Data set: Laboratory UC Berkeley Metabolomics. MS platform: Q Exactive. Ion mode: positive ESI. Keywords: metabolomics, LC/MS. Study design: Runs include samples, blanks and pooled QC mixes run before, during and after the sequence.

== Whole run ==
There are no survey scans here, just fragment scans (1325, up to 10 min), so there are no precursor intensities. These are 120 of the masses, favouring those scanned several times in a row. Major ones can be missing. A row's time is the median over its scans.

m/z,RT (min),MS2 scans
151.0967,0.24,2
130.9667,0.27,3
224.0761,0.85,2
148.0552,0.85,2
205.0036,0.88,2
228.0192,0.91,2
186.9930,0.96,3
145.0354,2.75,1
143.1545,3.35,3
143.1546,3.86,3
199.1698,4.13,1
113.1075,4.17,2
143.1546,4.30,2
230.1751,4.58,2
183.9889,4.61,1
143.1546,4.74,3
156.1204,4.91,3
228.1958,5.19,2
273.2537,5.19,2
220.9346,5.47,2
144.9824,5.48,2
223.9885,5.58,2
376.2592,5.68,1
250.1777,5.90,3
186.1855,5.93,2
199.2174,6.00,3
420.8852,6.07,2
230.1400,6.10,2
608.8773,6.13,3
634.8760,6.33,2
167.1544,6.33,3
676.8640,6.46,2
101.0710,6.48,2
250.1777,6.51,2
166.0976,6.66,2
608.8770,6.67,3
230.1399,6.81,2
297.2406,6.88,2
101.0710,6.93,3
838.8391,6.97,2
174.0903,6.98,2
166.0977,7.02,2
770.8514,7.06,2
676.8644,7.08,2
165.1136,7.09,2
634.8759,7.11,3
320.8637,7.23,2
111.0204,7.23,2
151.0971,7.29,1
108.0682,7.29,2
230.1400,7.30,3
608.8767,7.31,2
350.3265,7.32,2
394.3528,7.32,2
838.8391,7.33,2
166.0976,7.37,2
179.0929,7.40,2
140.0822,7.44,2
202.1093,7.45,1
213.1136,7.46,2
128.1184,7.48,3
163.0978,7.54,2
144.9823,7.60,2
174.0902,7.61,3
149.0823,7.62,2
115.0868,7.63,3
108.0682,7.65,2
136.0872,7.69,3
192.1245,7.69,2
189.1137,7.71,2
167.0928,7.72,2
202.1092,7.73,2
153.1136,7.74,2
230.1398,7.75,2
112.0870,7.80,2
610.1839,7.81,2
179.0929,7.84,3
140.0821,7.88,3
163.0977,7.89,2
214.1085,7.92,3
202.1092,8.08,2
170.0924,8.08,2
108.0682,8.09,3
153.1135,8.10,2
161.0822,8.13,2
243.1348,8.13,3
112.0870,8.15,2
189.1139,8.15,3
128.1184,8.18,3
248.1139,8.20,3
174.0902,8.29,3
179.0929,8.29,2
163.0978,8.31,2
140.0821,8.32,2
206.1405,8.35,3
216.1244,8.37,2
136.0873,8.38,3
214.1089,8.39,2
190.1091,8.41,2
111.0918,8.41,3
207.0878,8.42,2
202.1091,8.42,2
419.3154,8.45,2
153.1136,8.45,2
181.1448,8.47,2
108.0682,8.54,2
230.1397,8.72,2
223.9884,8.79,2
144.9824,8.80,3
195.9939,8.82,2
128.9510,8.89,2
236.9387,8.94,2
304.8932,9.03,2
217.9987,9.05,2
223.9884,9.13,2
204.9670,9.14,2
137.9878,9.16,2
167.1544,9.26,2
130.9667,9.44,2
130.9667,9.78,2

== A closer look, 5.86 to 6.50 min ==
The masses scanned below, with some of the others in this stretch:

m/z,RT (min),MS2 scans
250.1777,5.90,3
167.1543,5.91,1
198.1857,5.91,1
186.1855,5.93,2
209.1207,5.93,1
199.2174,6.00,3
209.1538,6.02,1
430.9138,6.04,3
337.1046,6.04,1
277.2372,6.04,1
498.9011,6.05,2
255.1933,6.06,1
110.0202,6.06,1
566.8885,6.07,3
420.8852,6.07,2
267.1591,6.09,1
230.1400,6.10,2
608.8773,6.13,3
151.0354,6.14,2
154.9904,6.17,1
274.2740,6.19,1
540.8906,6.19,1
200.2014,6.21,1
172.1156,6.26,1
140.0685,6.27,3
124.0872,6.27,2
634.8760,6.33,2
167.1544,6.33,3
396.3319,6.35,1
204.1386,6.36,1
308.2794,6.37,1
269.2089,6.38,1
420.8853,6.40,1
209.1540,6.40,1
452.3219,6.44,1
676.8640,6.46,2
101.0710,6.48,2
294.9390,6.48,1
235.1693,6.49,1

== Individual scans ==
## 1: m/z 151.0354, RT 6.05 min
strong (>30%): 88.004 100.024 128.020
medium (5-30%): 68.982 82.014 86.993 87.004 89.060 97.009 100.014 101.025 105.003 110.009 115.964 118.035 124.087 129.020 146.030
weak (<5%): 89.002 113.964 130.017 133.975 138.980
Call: Probably not a sample metabolite as such: magnesium adduct ion, MgC5H7N2O2+. A better scan would help confirm this. Confidence 0.77.

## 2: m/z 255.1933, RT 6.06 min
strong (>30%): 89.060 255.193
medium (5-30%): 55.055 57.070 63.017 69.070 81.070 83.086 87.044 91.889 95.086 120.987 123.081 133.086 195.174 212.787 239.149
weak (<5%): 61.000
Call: Tentatively 2-(2-nonoxyethoxy)ethanol, CCCCCCCCCOCCOCCO (C13H28O3, [M+Na]+). Confidence 0.50. Class: Organooxygen compounds. Another ion of the same compound would help confirm this.
Peaks:
  m/z 255.193 C13H28NaO3+ precursor
  m/z 195.174 C13H23O+
  m/z 95.086 C7H11+
  m/z 87.044 C4H7O2+
  m/z 83.086 C6H11+
  m/z 81.070 C6H9+
  m/z 69.070 C5H9+
  m/z 57.070 C4H9+ (loss of C9H19NaO3)
  m/z 55.055 C4H7+

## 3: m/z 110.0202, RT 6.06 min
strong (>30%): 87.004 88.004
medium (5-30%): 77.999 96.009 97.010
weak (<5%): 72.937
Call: Likely inorganic or metal-containing ion. A better scan would help confirm this. Confidence 0.89.

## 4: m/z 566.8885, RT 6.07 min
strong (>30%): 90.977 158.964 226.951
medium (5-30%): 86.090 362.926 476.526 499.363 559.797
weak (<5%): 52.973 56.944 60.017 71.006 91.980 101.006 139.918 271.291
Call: Likely salt cluster ion. Confidence 0.80.

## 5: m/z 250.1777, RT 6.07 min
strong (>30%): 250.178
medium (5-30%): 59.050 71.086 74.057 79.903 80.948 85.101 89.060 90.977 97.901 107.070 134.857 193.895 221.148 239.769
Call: Tentative composition C13H25NNaO2+. A better scan would help confirm this.

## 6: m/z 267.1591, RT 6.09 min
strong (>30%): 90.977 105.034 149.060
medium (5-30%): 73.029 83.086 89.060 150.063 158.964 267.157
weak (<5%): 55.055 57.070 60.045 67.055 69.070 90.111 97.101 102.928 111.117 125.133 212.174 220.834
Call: Tentatively 2-(2-butoxyethoxy)ethyl benzoate, CCCCOCCOCCOC(=O)c1ccccc1 (C15H22O4, [M+H]+). Confidence 0.52. Class: Benzene and substituted derivatives.
Structure candidates for C15H22O4 [M+H]+, most likely first:
  2-(2-butoxyethoxy)ethyl benzoate, CCCCOCCOCCOC(=O)c1ccccc1, p=52%
  something else, p=48%
Peaks:
  m/z 267.157 C15H23O4+ precursor
  m/z 149.060 C9H9O2+ (loss of C6H14O2)
  m/z 125.133 C9H17+ (loss of C6H6O4)
  m/z 105.034 C7H5O+ (loss of C8H18O3)
  m/z 97.101 C7H13+ (loss of C8H10O4)
  m/z 83.086 C6H11+ (loss of C9H12O4)
  m/z 73.029 C3H5O2+ (loss of C12H18O2)
  m/z 57.070 C4H9+
  m/z 55.055 C4H7+

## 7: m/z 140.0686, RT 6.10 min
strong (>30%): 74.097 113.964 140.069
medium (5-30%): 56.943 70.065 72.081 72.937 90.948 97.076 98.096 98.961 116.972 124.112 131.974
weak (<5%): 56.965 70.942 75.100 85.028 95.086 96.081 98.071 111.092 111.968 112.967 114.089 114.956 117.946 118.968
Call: By mass alone: 98.071 C4H8N3+, 72.081 C4H10N+, 70.065 C4H8N+. Commonly read as 70.065 (proline immonium), though other structures fit. Formula: undetermined. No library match.

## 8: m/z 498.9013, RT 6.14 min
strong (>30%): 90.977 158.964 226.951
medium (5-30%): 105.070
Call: Likely salt cluster ion. Confidence 0.96.

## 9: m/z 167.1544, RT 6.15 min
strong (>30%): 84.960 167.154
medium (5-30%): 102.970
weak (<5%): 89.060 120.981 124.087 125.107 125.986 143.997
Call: Tentative composition C10H19N2+. The call may need more than this one scan. Some main peaks are unassigned, so the spectrum may be mixed.

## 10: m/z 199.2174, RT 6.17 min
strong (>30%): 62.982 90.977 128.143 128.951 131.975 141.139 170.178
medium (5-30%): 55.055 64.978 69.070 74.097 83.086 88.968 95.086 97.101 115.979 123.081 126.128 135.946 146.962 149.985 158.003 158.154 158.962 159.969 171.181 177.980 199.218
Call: By mass alone: 141.139 C8H17N2+, 128.143 C8H18N+, 126.128 C8H16N+, 97.101 C7H13+, 83.086 C6H11+, 74.097 C4H12N+, 69.070 C5H9+, 55.055 C4H7+. Tentative formulas, best first: C12H27N2+ 0.14. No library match.

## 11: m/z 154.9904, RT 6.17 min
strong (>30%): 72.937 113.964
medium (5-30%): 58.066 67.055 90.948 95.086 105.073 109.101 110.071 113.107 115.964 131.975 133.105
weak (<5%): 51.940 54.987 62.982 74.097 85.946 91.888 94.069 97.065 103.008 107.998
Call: Probably not a sample metabolite as such: iron adduct ion, FeC4H7N2O+. Confidence 0.95.

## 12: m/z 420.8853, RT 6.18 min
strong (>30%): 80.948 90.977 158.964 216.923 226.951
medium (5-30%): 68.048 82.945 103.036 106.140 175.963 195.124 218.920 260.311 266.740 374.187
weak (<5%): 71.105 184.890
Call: Likely inorganic or metal-containing ion. Confidence 0.80.

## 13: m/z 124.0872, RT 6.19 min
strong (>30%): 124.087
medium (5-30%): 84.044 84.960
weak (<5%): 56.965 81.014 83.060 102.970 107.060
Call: Tentative composition C6H10N3+.

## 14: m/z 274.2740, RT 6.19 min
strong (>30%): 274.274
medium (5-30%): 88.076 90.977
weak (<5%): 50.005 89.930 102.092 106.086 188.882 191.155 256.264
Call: The ion is C16H36NO2+.

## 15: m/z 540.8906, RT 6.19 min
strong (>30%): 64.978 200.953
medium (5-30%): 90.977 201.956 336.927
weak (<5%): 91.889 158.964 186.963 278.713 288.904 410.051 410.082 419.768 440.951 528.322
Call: Likely inorganic or metal-containing ion. Confidence 0.80.

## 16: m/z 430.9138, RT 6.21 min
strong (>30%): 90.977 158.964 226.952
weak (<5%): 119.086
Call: Likely salt cluster ion. Confidence 0.84.

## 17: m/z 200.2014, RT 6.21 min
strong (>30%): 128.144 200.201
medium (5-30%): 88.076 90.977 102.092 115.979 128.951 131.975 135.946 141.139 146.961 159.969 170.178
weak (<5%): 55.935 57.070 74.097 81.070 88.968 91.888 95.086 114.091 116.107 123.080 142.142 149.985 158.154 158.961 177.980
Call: Likely formula C12H25NO ([M+H]+, ion C12H26NO+).

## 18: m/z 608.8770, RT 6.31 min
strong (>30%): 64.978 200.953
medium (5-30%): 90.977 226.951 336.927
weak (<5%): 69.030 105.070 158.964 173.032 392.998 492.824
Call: Likely inorganic or metal-containing ion. Confidence 0.80.

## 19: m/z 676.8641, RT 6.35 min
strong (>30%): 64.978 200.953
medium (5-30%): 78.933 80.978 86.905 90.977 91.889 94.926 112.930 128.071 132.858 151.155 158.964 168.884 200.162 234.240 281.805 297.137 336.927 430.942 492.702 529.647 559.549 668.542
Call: Likely inorganic or metal-containing ion. Confidence 0.80.

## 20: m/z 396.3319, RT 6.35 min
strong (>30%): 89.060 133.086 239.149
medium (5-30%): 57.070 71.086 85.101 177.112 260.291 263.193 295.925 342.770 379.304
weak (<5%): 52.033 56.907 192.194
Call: Tentatively 2-[2-[2-[2-(2-decoxyethoxy)ethoxy]ethoxy]ethoxy]ethanol, CCCCCCCCCCOCCOCCOCCOCCOCCO or a related isomer (C20H42O6, [M+NH4]+). Confidence 0.51. Class: Organooxygen compounds.
Peaks:
  m/z 379.304 C20H43O6+ (loss of NH3)
  m/z 239.149 C10H23O6+ (loss of C10H23N)
  m/z 177.112 C8H17O4+
  m/z 133.086 C6H13O3+
  m/z 89.060 C4H9O2+
  m/z 85.101 C6H13+
  m/z 71.086 C5H11+
  m/z 57.070 C4H9+

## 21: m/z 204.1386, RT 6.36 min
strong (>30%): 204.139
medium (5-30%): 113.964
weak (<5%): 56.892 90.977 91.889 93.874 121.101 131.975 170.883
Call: Likely inorganic or metal-containing ion. A better scan would help confirm this. Confidence 0.78.

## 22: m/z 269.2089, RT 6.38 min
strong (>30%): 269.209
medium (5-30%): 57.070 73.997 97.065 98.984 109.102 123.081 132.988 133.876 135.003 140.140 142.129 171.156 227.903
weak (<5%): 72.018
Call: The ion is C14H30NaO3+. Another ion of the same compound would help confirm this.

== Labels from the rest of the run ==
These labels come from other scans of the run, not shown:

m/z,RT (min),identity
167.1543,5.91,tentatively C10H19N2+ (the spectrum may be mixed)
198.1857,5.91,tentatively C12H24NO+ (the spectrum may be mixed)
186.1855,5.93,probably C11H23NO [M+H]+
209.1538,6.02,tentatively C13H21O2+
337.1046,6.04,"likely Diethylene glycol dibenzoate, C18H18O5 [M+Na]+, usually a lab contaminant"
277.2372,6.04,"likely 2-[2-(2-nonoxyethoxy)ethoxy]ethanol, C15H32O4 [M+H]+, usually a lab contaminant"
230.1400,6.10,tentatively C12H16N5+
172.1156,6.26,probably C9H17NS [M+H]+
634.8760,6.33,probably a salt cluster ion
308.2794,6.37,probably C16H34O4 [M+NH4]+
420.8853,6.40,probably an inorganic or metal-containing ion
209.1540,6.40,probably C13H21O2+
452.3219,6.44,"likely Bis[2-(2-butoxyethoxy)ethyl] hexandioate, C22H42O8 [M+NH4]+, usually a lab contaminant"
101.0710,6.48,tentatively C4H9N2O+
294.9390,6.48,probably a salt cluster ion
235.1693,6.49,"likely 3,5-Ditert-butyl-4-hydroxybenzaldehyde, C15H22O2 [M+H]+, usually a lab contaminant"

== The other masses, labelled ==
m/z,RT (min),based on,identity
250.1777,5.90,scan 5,tentatively C13H25NNaO2+
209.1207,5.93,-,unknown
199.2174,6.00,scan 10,unknown
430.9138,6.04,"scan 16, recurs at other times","probably a salt cluster ion (perhaps background, or a peak's tail)"
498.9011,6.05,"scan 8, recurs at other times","probably a salt cluster ion (perhaps background, or a peak's tail)"
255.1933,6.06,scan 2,"tentatively 2-(2-nonoxyethoxy)ethanol, C13H28O3 [M+Na]+, usually a lab contaminant"
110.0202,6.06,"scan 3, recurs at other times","probably an inorganic or metal-containing ion (perhaps background, or a peak's tail)"
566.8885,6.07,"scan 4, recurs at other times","probably a salt cluster ion (perhaps background, or a peak's tail)"
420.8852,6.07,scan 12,probably an inorganic or metal-containing ion
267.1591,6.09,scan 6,"tentatively 2-(2-butoxyethoxy)ethyl benzoate, C15H22O4 [M+H]+, usually a lab contaminant"
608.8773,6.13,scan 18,probably an inorganic or metal-containing ion
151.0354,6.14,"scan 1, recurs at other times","probably a magnesium adduct ion (perhaps background, or a peak's tail)"
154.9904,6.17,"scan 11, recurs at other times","probably an iron adduct ion (perhaps background, or a peak's tail)"
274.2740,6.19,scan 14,probably C16H36NO2+
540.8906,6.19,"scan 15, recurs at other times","probably an inorganic or metal-containing ion (perhaps background, or a peak's tail)"
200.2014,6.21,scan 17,probably C12H25NO [M+H]+
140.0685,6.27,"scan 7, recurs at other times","unknown (perhaps background, or a peak's tail)"
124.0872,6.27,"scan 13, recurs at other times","tentatively C6H10N3+ (perhaps background, or a peak's tail)"
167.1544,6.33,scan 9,tentatively C10H19N2+ (the spectrum may be mixed)
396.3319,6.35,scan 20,"tentatively 2-[2-[2-[2-(2-decoxyethoxy)ethoxy]ethoxy]ethoxy]ethanol or an isomer, C20H42O6 [M+NH4]+, usually a lab contaminant"
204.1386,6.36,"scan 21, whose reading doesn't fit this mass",unknown
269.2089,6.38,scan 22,probably C14H30NaO3+
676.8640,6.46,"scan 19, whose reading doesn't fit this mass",unknown